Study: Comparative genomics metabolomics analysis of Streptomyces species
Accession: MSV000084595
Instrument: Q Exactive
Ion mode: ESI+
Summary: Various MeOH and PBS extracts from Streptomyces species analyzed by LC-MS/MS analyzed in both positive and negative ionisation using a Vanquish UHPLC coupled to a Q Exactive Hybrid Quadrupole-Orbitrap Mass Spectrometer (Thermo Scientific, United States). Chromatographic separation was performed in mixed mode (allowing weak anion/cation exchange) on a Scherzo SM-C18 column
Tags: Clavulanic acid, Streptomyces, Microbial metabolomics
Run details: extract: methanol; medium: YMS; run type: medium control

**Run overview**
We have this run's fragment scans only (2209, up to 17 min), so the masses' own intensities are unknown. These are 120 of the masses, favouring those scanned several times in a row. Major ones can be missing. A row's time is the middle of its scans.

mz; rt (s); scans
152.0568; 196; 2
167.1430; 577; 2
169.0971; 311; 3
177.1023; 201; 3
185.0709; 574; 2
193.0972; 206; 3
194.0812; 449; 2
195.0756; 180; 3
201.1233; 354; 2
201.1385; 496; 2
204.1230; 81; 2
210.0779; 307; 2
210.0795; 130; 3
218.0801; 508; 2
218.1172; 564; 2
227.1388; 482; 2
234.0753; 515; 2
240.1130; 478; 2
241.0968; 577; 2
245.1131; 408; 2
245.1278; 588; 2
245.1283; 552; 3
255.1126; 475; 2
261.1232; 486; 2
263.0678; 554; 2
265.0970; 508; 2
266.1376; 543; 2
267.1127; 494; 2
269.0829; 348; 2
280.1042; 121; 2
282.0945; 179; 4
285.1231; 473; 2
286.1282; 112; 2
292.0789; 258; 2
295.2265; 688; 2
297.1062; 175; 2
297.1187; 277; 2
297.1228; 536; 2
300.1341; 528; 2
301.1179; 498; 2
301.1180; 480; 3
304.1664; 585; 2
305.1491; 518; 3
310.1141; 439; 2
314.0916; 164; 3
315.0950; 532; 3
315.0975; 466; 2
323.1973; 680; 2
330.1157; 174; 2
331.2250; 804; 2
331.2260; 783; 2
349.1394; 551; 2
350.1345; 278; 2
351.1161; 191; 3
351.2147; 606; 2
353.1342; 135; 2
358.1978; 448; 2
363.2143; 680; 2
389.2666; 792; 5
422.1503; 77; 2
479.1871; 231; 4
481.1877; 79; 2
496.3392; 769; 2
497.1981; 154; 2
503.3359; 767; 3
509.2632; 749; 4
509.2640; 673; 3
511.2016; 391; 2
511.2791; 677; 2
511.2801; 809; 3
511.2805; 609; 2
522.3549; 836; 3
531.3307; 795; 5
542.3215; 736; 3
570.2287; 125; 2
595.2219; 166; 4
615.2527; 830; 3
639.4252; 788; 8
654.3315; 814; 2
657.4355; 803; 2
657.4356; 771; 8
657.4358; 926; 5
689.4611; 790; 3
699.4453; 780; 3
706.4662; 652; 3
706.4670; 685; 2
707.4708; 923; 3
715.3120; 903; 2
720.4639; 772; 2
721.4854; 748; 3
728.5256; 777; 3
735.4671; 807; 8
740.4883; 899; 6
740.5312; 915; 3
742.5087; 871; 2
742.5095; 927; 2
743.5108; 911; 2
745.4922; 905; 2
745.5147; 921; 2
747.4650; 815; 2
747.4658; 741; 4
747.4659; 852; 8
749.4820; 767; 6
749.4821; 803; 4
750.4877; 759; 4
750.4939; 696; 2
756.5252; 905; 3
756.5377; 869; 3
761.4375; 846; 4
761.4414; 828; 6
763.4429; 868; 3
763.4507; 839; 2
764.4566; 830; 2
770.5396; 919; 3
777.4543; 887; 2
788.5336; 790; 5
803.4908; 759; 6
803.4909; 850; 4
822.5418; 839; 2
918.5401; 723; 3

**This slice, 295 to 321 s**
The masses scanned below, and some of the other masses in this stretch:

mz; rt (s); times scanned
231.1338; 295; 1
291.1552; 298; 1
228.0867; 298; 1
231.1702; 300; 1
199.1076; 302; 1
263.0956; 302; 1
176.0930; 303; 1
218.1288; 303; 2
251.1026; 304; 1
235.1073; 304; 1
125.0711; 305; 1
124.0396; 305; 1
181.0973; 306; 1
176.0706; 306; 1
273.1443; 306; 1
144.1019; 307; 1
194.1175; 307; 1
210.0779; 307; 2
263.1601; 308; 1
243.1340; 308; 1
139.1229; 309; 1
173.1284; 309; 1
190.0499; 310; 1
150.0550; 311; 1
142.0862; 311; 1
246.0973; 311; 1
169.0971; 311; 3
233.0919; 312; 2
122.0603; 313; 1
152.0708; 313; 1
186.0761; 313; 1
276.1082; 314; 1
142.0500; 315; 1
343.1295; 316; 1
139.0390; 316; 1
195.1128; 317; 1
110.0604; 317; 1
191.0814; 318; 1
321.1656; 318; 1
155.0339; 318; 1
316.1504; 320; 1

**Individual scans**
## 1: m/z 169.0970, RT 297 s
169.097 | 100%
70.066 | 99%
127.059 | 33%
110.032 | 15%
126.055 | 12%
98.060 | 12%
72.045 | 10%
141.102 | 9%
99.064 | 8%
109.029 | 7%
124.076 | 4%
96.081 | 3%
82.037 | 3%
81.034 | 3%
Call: Tentatively Cyclo(-Ala-Pro), CC1N=C(O)C2CCCN2C1=O (C8H12N2O2, [M+H]+). Likely class: Carboxylic acids and derivatives.
Peak formulas, by exact mass:
- 169.097 = C8H13N2O2+ precursor
- 141.102 = C7H13N2O+ (loss of CO)
- 126.055 = C6H8NO2+ (loss of C2H5N)
- 109.029 = C6H5O2+ (loss of C2H8N2)
- 98.060 = C5H8NO+ (loss of C3H5NO)
- 72.045 = C3H6NO+ (loss of C5H7NO)
- 70.066 = C4H8N+ (loss of C4H5NO2)
Structure candidates for C8H12N2O2 [M+H]+, most likely first:
- Cyclo(-Ala-Pro), CC1N=C(O)C2CCCN2C1=O: 62%
- something else: 38%

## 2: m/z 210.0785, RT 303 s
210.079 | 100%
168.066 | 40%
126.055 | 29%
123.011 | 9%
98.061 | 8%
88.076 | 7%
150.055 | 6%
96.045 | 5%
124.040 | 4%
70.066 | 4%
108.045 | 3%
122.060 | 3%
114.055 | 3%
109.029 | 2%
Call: Best ion formula, uncertain: C7H16NO4S+. A better scan would help confirm this.
Peak formulas, by exact mass:
- 210.079 = C7H16NO4S+ precursor
- 126.055 = C6H8NO2+
- 124.040 = C6H6NO2+
- 123.011 = C3H7O3S+ (loss of C4H9NO)
- 122.060 = C7H8NO+
- 114.055 = C5H8NO2+
- 109.029 = C6H5O2+
- 108.045 = C6H6NO+
- 98.061 = C5H8NO+
- 96.045 = C5H6NO+
- 88.076 = C4H10NO+
- 70.066 = C4H8N+

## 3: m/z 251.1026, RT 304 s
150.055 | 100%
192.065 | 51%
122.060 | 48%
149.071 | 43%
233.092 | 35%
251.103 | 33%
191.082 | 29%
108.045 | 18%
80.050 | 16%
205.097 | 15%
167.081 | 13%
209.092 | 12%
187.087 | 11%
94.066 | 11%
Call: Ion C12H15N2O4+, likely [M+H]+ of C12H14N2O4; structure open.
Peak formulas, by exact mass:
- 251.103 = C12H15N2O4+ precursor
- 233.092 = C12H13N2O3+ (loss of H2O)
- 209.092 = C10H13N2O3+ (loss of C2H2O)
- 205.097 = C11H13N2O2+ (loss of CH2O2)
- 192.065 = C10H10NO3+ (loss of C2H5NO)
- 191.082 = C10H11N2O2+ (loss of C2H4O2)
- 187.087 = C11H11N2O+ (loss of CH2O2 + H2O)
- 167.081 = C8H11N2O2+ (loss of C4H4O2)
- 150.055 = C8H8NO2+
- 149.071 = C8H9N2O+
- 122.060 = C7H8NO+
- 108.045 = C6H6NO+
- 94.066 = C6H8N+
- 80.050 = C5H6N+

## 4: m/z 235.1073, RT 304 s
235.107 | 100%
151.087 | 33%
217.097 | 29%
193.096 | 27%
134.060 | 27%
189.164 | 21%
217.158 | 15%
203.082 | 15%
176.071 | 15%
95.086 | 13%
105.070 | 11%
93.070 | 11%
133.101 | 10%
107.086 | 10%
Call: The ion is C12H15N2O3+.
Peak formulas, by exact mass:
- 235.107 = C12H15N2O3+ precursor
- 217.097 = C12H13N2O2+ (loss of H2O)
- 203.082 = C11H11N2O2+ (loss of CH4O)
- 176.071 = C10H10NO2+ (loss of C2H5NO)
- 151.087 = C8H11N2O+ (loss of C4H4O2)
- 134.060 = C8H8NO+
- 133.101 = C10H13+
- 107.086 = C8H11+
- 105.070 = C8H9+
- 95.086 = C7H11+
- 93.070 = C7H9+

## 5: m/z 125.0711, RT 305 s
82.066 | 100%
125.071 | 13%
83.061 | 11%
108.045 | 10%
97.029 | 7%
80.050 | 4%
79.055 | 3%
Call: The ion is C6H9N2O+.
Peak formulas, by exact mass:
- 125.071 = C6H9N2O+ precursor
- 108.045 = C6H6NO+ (loss of NH3)
- 83.061 = C4H7N2+ (loss of C2H2O)
- 82.066 = C5H8N+ (loss of HNCO)

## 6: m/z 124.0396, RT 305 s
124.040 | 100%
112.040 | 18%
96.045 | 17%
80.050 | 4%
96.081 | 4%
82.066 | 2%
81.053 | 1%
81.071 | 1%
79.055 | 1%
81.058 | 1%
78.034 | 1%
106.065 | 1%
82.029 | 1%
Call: Ion C6H6NO2+, likely [M+H]+ of C6H5NO2; structure open.
Peak formulas, by exact mass:
- 124.040 = C6H6NO2+ precursor
- 96.045 = C5H6NO+ (loss of CO)
- 80.050 = C5H6N+ (loss of CO2)
- 78.034 = C5H4N+ (loss of CH2O2)

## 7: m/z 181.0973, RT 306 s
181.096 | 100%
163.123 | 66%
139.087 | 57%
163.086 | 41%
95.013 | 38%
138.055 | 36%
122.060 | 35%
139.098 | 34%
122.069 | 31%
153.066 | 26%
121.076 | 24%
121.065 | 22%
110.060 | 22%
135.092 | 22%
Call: The ion is C9H13N2O2+.
Peak formulas, by exact mass:
- 181.096 = C9H13N2O2+ precursor
- 163.086 = C9H11N2O+ (loss of H2O)
- 153.066 = C7H9N2O2+ (loss of C2H4)
- 139.087 = C7H11N2O+ (loss of C2H2O)
- 138.055 = C7H8NO2+ (loss of C2H5N)
- 135.092 = C8H11N2+ (loss of CH2O2)
- 122.060 = C7H8NO+ (loss of C2H5NO)
- 121.076 = C7H9N2+ (loss of C2H4O2)
- 121.065 = C8H9O+ (loss of CH4N2O)
- 110.060 = C6H8NO+ (loss of C3H5NO)
- 95.013 = C5H3O2+ (loss of C4H10N2)

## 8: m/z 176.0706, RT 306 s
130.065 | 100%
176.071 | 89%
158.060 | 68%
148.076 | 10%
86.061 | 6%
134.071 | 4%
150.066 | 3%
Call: The ion is C10H10NO2+.
Peak formulas, by exact mass:
- 176.071 = C10H10NO2+ precursor
- 158.060 = C10H8NO+ (loss of H2O)
- 148.076 = C9H10NO+ (loss of CO)
- 130.065 = C9H8N+ (loss of CH2O2)

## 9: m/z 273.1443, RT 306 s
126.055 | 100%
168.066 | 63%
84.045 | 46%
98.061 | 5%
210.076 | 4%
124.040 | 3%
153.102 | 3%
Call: The ion is C12H21N2O5+.
Peak formulas, by exact mass:
- 168.066 = C8H10NO3+
- 126.055 = C6H8NO2+
- 98.061 = C5H8NO+
- 84.045 = C4H6NO+

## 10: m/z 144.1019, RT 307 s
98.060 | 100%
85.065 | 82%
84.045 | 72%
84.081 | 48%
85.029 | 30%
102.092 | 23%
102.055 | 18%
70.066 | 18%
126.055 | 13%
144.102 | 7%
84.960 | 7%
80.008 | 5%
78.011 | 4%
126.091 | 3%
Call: The ion is C7H14NO2+.
Peak formulas, by exact mass:
- 144.102 = C7H14NO2+ precursor
- 102.092 = C5H12NO+ (loss of C2H2O)
- 102.055 = C4H8NO2+ (loss of C3H6)
- 98.060 = C5H8NO+ (loss of C2H6O)
- 85.065 = C5H9O+ (loss of C2H5NO)
- 85.029 = C4H5O2+ (loss of C3H9N)
- 84.081 = C5H10N+ (loss of C2H4O2)
- 84.045 = C4H6NO+ (loss of C3H8O)
- 70.066 = C4H8N+ (loss of C3H6O2)

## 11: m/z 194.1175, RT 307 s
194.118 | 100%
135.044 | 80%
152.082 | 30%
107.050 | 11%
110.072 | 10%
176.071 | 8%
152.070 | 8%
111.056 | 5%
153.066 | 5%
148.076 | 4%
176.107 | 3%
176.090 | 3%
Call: The ion is C11H16NO2+.
Peak formulas, by exact mass:
- 194.118 = C11H16NO2+ precursor
- 152.070 = C8H10NO2+ (loss of C3H6)
- 148.076 = C9H10NO+ (loss of C2H6O)
- 135.044 = C8H7O2+ (loss of C3H9N)
- 107.050 = C7H7O+ (loss of C4H9NO)

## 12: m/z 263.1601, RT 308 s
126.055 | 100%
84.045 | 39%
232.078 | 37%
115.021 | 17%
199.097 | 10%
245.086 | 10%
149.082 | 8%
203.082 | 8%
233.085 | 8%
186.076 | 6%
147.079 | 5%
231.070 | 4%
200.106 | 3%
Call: Best ion formula, uncertain: C11H23N2O5+. Another ion of the same compound would help confirm this.
Peak formulas, by exact mass:
- 199.097 = C10H15O4+
- 186.076 = C8H12NO4+
- 126.055 = C6H8NO2+
- 84.045 = C4H6NO+

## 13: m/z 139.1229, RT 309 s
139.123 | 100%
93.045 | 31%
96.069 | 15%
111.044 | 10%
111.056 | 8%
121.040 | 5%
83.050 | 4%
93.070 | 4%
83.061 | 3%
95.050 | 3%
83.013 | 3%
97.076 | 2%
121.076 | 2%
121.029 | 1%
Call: Ion C8H15N2+, likely [M+H]+ of C8H14N2; structure open.

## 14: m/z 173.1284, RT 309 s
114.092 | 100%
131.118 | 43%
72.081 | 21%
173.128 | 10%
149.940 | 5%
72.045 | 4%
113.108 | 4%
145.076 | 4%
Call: [M+H]+, C8H16N2O2, CC(=O)NCCCCNC(C)=O, N-(4-acetamidobutyl)acetamide [level 2].
Peak formulas, by exact mass:
- 173.128 = C8H17N2O2+ precursor
- 131.118 = C6H15N2O+ (loss of C2H2O)
- 114.092 = C6H12NO+ from *CCCCNC(C)=O
- 113.108 = C6H13N2+ (loss of C2H4O2)
- 72.081 = C4H10N+
- 72.045 = C3H6NO+

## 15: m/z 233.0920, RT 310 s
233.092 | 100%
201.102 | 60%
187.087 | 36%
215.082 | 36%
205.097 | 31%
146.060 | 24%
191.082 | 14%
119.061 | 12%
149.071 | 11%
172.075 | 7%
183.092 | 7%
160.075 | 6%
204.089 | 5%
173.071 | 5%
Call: The ion is C12H13N2O3+.
Peak formulas, by exact mass:
- 233.092 = C12H13N2O3+ precursor
- 215.082 = C12H11N2O2+ (loss of H2O)
- 205.097 = C11H13N2O2+ (loss of CO)
- 191.082 = C10H11N2O2+ (loss of C2H2O)
- 187.087 = C11H11N2O+ (loss of CH2O2)
- 173.071 = C10H9N2O+ (loss of C2H4O2)
- 172.075 = C11H10NO+ (loss of CH3NO2)
- 160.075 = C10H10NO+ (loss of C2H3NO2)
- 149.071 = C8H9N2O+ (loss of C4H4O2)
- 146.060 = C9H8NO+ (loss of C3H5NO2)
- 119.061 = C7H7N2+

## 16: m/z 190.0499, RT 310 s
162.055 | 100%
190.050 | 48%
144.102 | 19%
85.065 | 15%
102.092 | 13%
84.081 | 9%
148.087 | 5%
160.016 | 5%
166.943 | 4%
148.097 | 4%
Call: Ion C10H8NO3+, likely [M+H]+ of C10H7NO3; structure open.
Peak formulas, by exact mass:
- 190.050 = C10H8NO3+ precursor
- 162.055 = C9H8NO2+ (loss of CO)
Structure candidates for C10H7NO3 [M+H]+, most likely first:
- Kynurenic acid, O=C(O)c1cc(=O)c2ccccc2[nH]1: 29%
- something else: 71%

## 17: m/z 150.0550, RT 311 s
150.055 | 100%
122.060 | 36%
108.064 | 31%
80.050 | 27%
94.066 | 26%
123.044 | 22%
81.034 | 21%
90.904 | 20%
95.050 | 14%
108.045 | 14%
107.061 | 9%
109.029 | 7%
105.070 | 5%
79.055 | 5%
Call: Ion C8H8NO2+, likely [M+H]+ of C8H7NO2; structure open.
Peak formulas, by exact mass:
- 150.055 = C8H8NO2+ precursor
- 123.044 = C7H7O2+ (loss of HCN)
- 122.060 = C7H8NO+ (loss of CO)
- 109.029 = C6H5O2+ (loss of C2H3N)
- 108.045 = C6H6NO+ (loss of C2H2O)
- 95.050 = C6H7O+ (loss of C2HNO)
- 94.066 = C6H8N+ (loss of C2O2)
- 81.034 = C5H5O+ (loss of C3H3NO)
- 80.050 = C5H6N+ (loss of C3H2O2)
- 79.055 = C6H7+ (loss of C2HNO2)

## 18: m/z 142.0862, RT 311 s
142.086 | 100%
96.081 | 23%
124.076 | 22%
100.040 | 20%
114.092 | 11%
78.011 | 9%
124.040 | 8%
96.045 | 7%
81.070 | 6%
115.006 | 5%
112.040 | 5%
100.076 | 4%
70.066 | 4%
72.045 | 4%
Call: The ion is C7H12NO2+.
Peak formulas, by exact mass:
- 142.086 = C7H12NO2+ precursor
- 124.076 = C7H10NO+ (loss of H2O)
- 114.092 = C6H12NO+ (loss of CO)
- 112.040 = C5H6NO2+ (loss of C2H6)
- 100.076 = C5H10NO+ (loss of C2H2O)
- 100.040 = C4H6NO2+ (loss of C3H6)
- 96.081 = C6H10N+ (loss of CH2O2)
- 96.045 = C5H6NO+ (loss of C2H6O)
- 81.070 = C6H9+ (loss of CH3NO2)
- 72.045 = C3H6NO+ (loss of C4H6O)
- 70.066 = C4H8N+ (loss of C3H4O2)

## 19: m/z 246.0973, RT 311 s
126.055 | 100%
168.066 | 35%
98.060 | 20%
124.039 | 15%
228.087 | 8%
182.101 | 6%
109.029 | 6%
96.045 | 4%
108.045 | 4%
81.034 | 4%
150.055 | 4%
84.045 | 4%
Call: The ion is C10H16NO6+. Likely class: Organooxygen compounds.
Peak formulas, by exact mass:
- 228.087 = C10H14NO5+ (loss of H2O)
- 168.066 = C8H10NO3+ (loss of C2H6O3)
- 126.055 = C6H8NO2+
- 124.039 = C6H6NO2+
- 109.029 = C6H5O2+
- 108.045 = C6H6NO+
- 98.060 = C5H8NO+
- 96.045 = C5H6NO+

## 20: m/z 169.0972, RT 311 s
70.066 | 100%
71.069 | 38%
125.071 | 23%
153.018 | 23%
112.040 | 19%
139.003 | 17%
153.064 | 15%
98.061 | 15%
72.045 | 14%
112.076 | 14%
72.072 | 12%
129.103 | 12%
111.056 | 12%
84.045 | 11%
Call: Ion C8H13N2O2+, likely [M+H]+ of C8H12N2O2; structure open.
Peak formulas, by exact mass:
- 125.071 = C6H9N2O+ (loss of C2H4O)
- 112.076 = C6H10NO+ (loss of C2H3NO)
- 112.040 = C5H6NO2+ (loss of C3H7N)
- 111.056 = C5H7N2O+ (loss of C3H6O)
- 98.061 = C5H8NO+ (loss of C3H5NO)
- 84.045 = C4H6NO+ (loss of C4H7NO)
- 72.045 = C3H6NO+ (loss of C5H7NO)
- 70.066 = C4H8N+ (loss of C4H5NO2)
Structure candidates for C8H12N2O2 [M+H]+, most likely first:
- N-prop-2-enoylpyrrolidine-2-carboxamide, C=CC(=O)NC(=O)C1CCCN1: 9%
- Cyclo(-Ala-Pro), CC1N=C(O)C2CCCN2C1=O: 5%
- something else: 86%

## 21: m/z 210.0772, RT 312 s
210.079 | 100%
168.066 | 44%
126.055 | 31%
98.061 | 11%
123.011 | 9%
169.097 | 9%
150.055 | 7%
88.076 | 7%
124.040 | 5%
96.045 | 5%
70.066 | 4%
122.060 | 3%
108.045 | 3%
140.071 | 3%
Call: Low-mass fragments fit 168.066 C8H10NO3+, 140.071 C7H10NO2+, 126.055 C6H8NO2+, 124.040 C6H6NO2+, 122.060 C7H8NO+, 108.045 C6H6NO+, 98.061 C5H8NO+, 96.045 C5H6NO+.

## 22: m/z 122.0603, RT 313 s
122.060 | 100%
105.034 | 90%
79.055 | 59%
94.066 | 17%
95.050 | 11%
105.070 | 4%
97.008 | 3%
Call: Ion C7H8NO+, likely [M+H]+ of C7H7NO; structure open. Likely class: Benzene and substituted derivatives.
Peak formulas, by exact mass:
- 122.060 = C7H8NO+ precursor
- 105.034 = C7H5O+ (loss of NH3)
- 95.050 = C6H7O+ (loss of HCN)
- 94.066 = C6H8N+ (loss of CO)
- 79.055 = C6H7+ (loss of HNCO)
Structure candidates for C7H7NO [M+H]+, most likely first:
- Benzamide, NC(=O)c1ccccc1: 19%
- something else: 81%

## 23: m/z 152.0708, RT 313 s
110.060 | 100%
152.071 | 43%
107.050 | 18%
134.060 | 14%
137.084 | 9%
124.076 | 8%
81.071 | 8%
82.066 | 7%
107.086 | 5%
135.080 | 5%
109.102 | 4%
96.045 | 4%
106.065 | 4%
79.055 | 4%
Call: The ion is C8H10NO2+. A better scan would help confirm this.
Peak formulas, by exact mass:
- 152.071 = C8H10NO2+ precursor
- 134.060 = C8H8NO+ (loss of H2O)
- 124.076 = C7H10NO+ (loss of CO)
- 110.060 = C6H8NO+ (loss of C2H2O)
- 107.050 = C7H7O+ (loss of CH3NO)
- 106.065 = C7H8N+ (loss of CH2O2)
- 96.045 = C5H6NO+ (loss of C3H4O)
- 82.066 = C5H8N+ (loss of C3H2O2)
- 81.071 = C6H9+ (loss of C2HNO2)

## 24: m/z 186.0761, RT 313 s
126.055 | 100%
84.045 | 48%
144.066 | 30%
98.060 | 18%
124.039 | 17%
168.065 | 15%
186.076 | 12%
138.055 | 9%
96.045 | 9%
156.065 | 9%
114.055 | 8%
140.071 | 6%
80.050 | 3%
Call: The ion is C8H12NO4+.
Peak formulas, by exact mass:
- 186.076 = C8H12NO4+ precursor
- 168.065 = C8H10NO3+ (loss of H2O)
- 156.065 = C7H10NO3+ (loss of CH2O)
- 144.066 = C6H10NO3+ (loss of C2H2O)
- 140.071 = C7H10NO2+ (loss of CH2O2)
- 138.055 = C7H8NO2+ (loss of CH4O2)
- 126.055 = C6H8NO2+ (loss of C2H4O2)
- 124.039 = C6H6NO2+ (loss of C2H6O2)
- 114.055 = C5H8NO2+ (loss of C3H4O2)
- 98.060 = C5H8NO+ (loss of C3H4O3)
- 96.045 = C5H6NO+ (loss of C3H6O3)
- 84.045 = C4H6NO+

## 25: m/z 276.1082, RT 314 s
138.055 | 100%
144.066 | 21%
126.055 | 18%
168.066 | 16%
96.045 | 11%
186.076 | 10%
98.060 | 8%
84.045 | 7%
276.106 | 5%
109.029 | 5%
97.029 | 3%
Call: Likely N-Acetylmuramic Acid, CC(=O)NC1C(O)OC(CO)C(O)C1OC(C)C(=O)O (C11H19NO8, [M+H-H2O]+). Likely class: Organooxygen compounds.
Peak formulas, by exact mass:
- 276.106 = C11H18NO7+ precursor
- 186.076 = C8H12NO4+ (loss of C3H6O3)
- 168.066 = C8H10NO3+
- 144.066 = C6H10NO3+
- 138.055 = C7H8NO2+
- 126.055 = C6H8NO2+
- 109.029 = C6H5O2+
- 98.060 = C5H8NO+
- 96.045 = C5H6NO+
- 84.045 = C4H6NO+
Structure candidates, most likely first:
- N-Acetylmuramic Acid, CC(=O)NC1C(O)OC(CO)C(O)C1OC(C)C(=O)O as [M+H-H2O]+: 77%
- CC(O)=NC1C2OCC(O2)C(O)C1OC(C)C(=O)O as [M+H]+: 13%
- something else: 10%

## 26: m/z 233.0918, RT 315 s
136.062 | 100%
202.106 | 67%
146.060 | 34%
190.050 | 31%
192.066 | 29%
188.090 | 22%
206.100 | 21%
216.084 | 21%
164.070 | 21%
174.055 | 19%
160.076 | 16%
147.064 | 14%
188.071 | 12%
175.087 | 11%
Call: The ion is C12H13N2O3+. A better scan would help confirm this.

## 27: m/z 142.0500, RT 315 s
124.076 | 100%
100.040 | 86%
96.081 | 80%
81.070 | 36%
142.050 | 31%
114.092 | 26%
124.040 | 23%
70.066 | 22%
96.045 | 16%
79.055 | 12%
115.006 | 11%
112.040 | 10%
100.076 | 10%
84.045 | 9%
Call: The ion is C6H8NO3+.

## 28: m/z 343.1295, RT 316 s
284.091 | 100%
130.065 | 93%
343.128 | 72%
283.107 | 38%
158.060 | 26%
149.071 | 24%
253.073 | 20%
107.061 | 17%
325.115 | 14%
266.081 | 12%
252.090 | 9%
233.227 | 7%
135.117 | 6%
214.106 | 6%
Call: Best ion formula, uncertain: C18H19N2O5+.
Peak formulas, by exact mass:
- 343.128 = C18H19N2O5+ precursor
- 284.091 = C16H14NO4+ (loss of C2H5NO)
- 266.081 = C16H12NO3+ (loss of C2H7NO2)
- 253.073 = C15H11NO3+•
- 158.060 = C10H8NO+
- 149.071 = C8H9N2O+
- 135.117 = C10H15+
- 130.065 = C9H8N+
- 107.061 = C6H7N2+

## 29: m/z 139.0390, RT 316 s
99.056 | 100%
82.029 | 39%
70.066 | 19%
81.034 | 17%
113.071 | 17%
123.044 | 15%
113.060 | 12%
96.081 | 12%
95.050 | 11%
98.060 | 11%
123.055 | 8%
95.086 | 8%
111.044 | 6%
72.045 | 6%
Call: Neutral losses: CO2 to 95.050. Low-mass fragments fit 123.044 C7H7O2+, 111.044 C6H7O2+, 95.050 C6H7O+, 82.029 C4H4NO+.

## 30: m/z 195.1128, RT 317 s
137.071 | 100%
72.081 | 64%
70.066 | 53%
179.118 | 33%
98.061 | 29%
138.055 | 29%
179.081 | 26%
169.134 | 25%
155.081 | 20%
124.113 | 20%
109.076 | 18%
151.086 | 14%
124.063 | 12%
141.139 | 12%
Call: The ion is C10H15N2O2+.
Peak formulas, by exact mass:
- 179.081 = C9H11N2O2+ (loss of CH4)
- 155.081 = C7H11N2O2+ (loss of C3H4)
- 151.086 = C8H11N2O+ (loss of C2H4O)
- 138.055 = C7H8NO2+ (loss of C3H7N)
- 137.071 = C7H9N2O+ (loss of C3H6O)
- 124.113 = C8H14N+ (loss of C2HNO2)
- 124.063 = C6H8N2O+•
- 109.076 = C6H9N2+ (loss of C4H6O2)
- 98.061 = C5H8NO+ (loss of C5H7NO)
- 72.081 = C4H10N+
- 70.066 = C4H8N+

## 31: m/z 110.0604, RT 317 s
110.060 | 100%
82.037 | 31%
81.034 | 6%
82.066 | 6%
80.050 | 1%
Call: The ion is C6H8NO+. A better scan would help confirm this.

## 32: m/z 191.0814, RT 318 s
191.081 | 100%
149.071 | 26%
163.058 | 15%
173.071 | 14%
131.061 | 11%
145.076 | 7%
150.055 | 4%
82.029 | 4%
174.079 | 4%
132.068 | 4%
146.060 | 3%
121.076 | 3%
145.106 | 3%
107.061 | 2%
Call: Ion C10H11N2O2+, likely [M+H]+ of C10H10N2O2; structure open.
Peak formulas, by exact mass:
- 191.081 = C10H11N2O2+ precursor
- 174.079 = C10H10N2O+•
- 173.071 = C10H9N2O+ (loss of H2O)
- 150.055 = C8H8NO2+ (loss of C2H3N)
- 149.071 = C8H9N2O+ (loss of C2H2O)
- 146.060 = C9H8NO+ (loss of CH3NO)
- 145.076 = C9H9N2+ (loss of CH2O2)
- 132.068 = C8H8N2+•
- 131.061 = C8H7N2+ (loss of C2H4O2)
- 121.076 = C7H9N2+ (loss of C3H2O2)
- 107.061 = C6H7N2+ (loss of C4H4O2)
- 82.029 = C4H4NO+

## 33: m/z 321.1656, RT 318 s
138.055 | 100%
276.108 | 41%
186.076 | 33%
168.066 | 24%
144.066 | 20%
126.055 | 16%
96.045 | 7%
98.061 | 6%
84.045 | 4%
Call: The ion is C13H25N2O7+. Likely class: Organooxygen compounds.
Peak formulas, by exact mass:
- 276.108 = C11H18NO7+ (loss of C2H7N)
- 186.076 = C8H12NO4+
- 168.066 = C8H10NO3+
- 144.066 = C6H10NO3+
- 138.055 = C7H8NO2+
- 126.055 = C6H8NO2+
- 98.061 = C5H8NO+
- 96.045 = C5H6NO+

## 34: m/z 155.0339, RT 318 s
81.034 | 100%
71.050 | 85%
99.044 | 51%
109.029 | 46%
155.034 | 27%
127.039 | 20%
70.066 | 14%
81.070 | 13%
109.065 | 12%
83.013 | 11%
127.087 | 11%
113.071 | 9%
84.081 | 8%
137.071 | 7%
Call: Neutral losses: CO to 127.039, CH2O2 to 109.029, C2H2O3 to 81.034. Low-mass fragments fit 127.039 C6H7O3+, 109.029 C6H5O2+, 99.044 C5H7O2+, 83.013 C4H3O2+, 81.034 C5H5O+.

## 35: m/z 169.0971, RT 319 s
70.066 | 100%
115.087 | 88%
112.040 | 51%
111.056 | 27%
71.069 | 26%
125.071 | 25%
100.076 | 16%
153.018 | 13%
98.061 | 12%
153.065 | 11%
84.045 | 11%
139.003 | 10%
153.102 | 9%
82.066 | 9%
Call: Ion C8H13N2O2+, likely [M+H]+ of C8H12N2O2; structure open.
Peak formulas, by exact mass:
- 125.071 = C6H9N2O+ (loss of C2H4O)
- 115.087 = C5H11N2O+ (loss of C3H2O)
- 112.040 = C5H6NO2+ (loss of C3H7N)
- 111.056 = C5H7N2O+ (loss of C3H6O)
- 100.076 = C5H10NO+ (loss of C3H3NO)
- 98.061 = C5H8NO+ (loss of C3H5NO)
- 84.045 = C4H6NO+ (loss of C4H7NO)
- 82.066 = C5H8N+ (loss of C3H5NO2)
- 70.066 = C4H8N+ (loss of C4H5NO2)
Structure candidates for C8H12N2O2 [M+H]+, most likely first:
- Cyclo(-Ala-Pro), CC1N=C(O)C2CCCN2C1=O: 8%
- N-prop-2-enoylpyrrolidine-2-carboxamide, C=CC(=O)NC(=O)C1CCCN1: 7%
- something else: 85%

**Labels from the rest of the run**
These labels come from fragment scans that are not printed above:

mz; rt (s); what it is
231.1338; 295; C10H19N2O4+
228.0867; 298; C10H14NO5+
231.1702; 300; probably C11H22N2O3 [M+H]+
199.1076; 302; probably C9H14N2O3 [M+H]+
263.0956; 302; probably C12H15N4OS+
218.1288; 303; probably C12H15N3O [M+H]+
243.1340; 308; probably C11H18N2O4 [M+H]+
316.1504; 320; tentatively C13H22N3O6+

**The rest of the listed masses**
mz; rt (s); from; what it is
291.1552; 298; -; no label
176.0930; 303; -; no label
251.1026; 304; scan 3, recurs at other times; probably C12H14N2O4 [M+H]+ (perhaps background, or a peak's tail)
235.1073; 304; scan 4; C12H15N2O3+
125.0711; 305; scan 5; C6H9N2O+
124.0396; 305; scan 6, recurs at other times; probably C6H5NO2 [M+H]+ (perhaps background, or a peak's tail)
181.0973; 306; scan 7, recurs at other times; C9H13N2O2+ (perhaps background, or a peak's tail)
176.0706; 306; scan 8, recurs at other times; C10H10NO2+ (perhaps background, or a peak's tail)
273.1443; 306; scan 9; C12H21N2O5+
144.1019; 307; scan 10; C7H14NO2+
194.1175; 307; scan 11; C11H16NO2+
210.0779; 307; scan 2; tentatively C7H16NO4S+
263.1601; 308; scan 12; tentatively C11H23N2O5+
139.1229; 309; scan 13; probably C8H14N2 [M+H]+
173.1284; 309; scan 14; putatively N-(4-acetamidobutyl)acetamide, C8H16N2O2 [M+H]+
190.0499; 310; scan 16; probably C10H7NO3 [M+H]+
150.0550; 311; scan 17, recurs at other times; probably C8H7NO2 [M+H]+ (perhaps background, or a peak's tail)
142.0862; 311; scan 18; C7H12NO2+
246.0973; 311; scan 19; C10H16NO6+
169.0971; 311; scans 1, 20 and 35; tentatively Cyclo(-Ala-Pro), C8H12N2O2 [M+H]+
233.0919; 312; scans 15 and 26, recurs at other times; C12H13N2O3+ (perhaps background, or a peak's tail)
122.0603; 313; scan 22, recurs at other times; probably C7H7NO [M+H]+ (perhaps background, or a peak's tail)
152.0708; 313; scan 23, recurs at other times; probably C8H10NO2+ (perhaps background, or a peak's tail)
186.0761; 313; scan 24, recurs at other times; C8H12NO4+ (perhaps background, or a peak's tail)
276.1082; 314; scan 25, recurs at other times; likely N-Acetylmuramic Acid, C11H19NO8 [M+H-H2O]+ (perhaps background, or a peak's tail)
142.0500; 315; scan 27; probably C6H8NO3+
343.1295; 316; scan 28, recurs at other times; tentatively C18H19N2O5+ (perhaps background, or a peak's tail)
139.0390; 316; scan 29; no label
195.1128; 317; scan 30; C10H15N2O2+
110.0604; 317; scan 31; probably C6H8NO+
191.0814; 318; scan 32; probably C10H10N2O2 [M+H]+
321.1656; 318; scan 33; C13H25N2O7+
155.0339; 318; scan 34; no label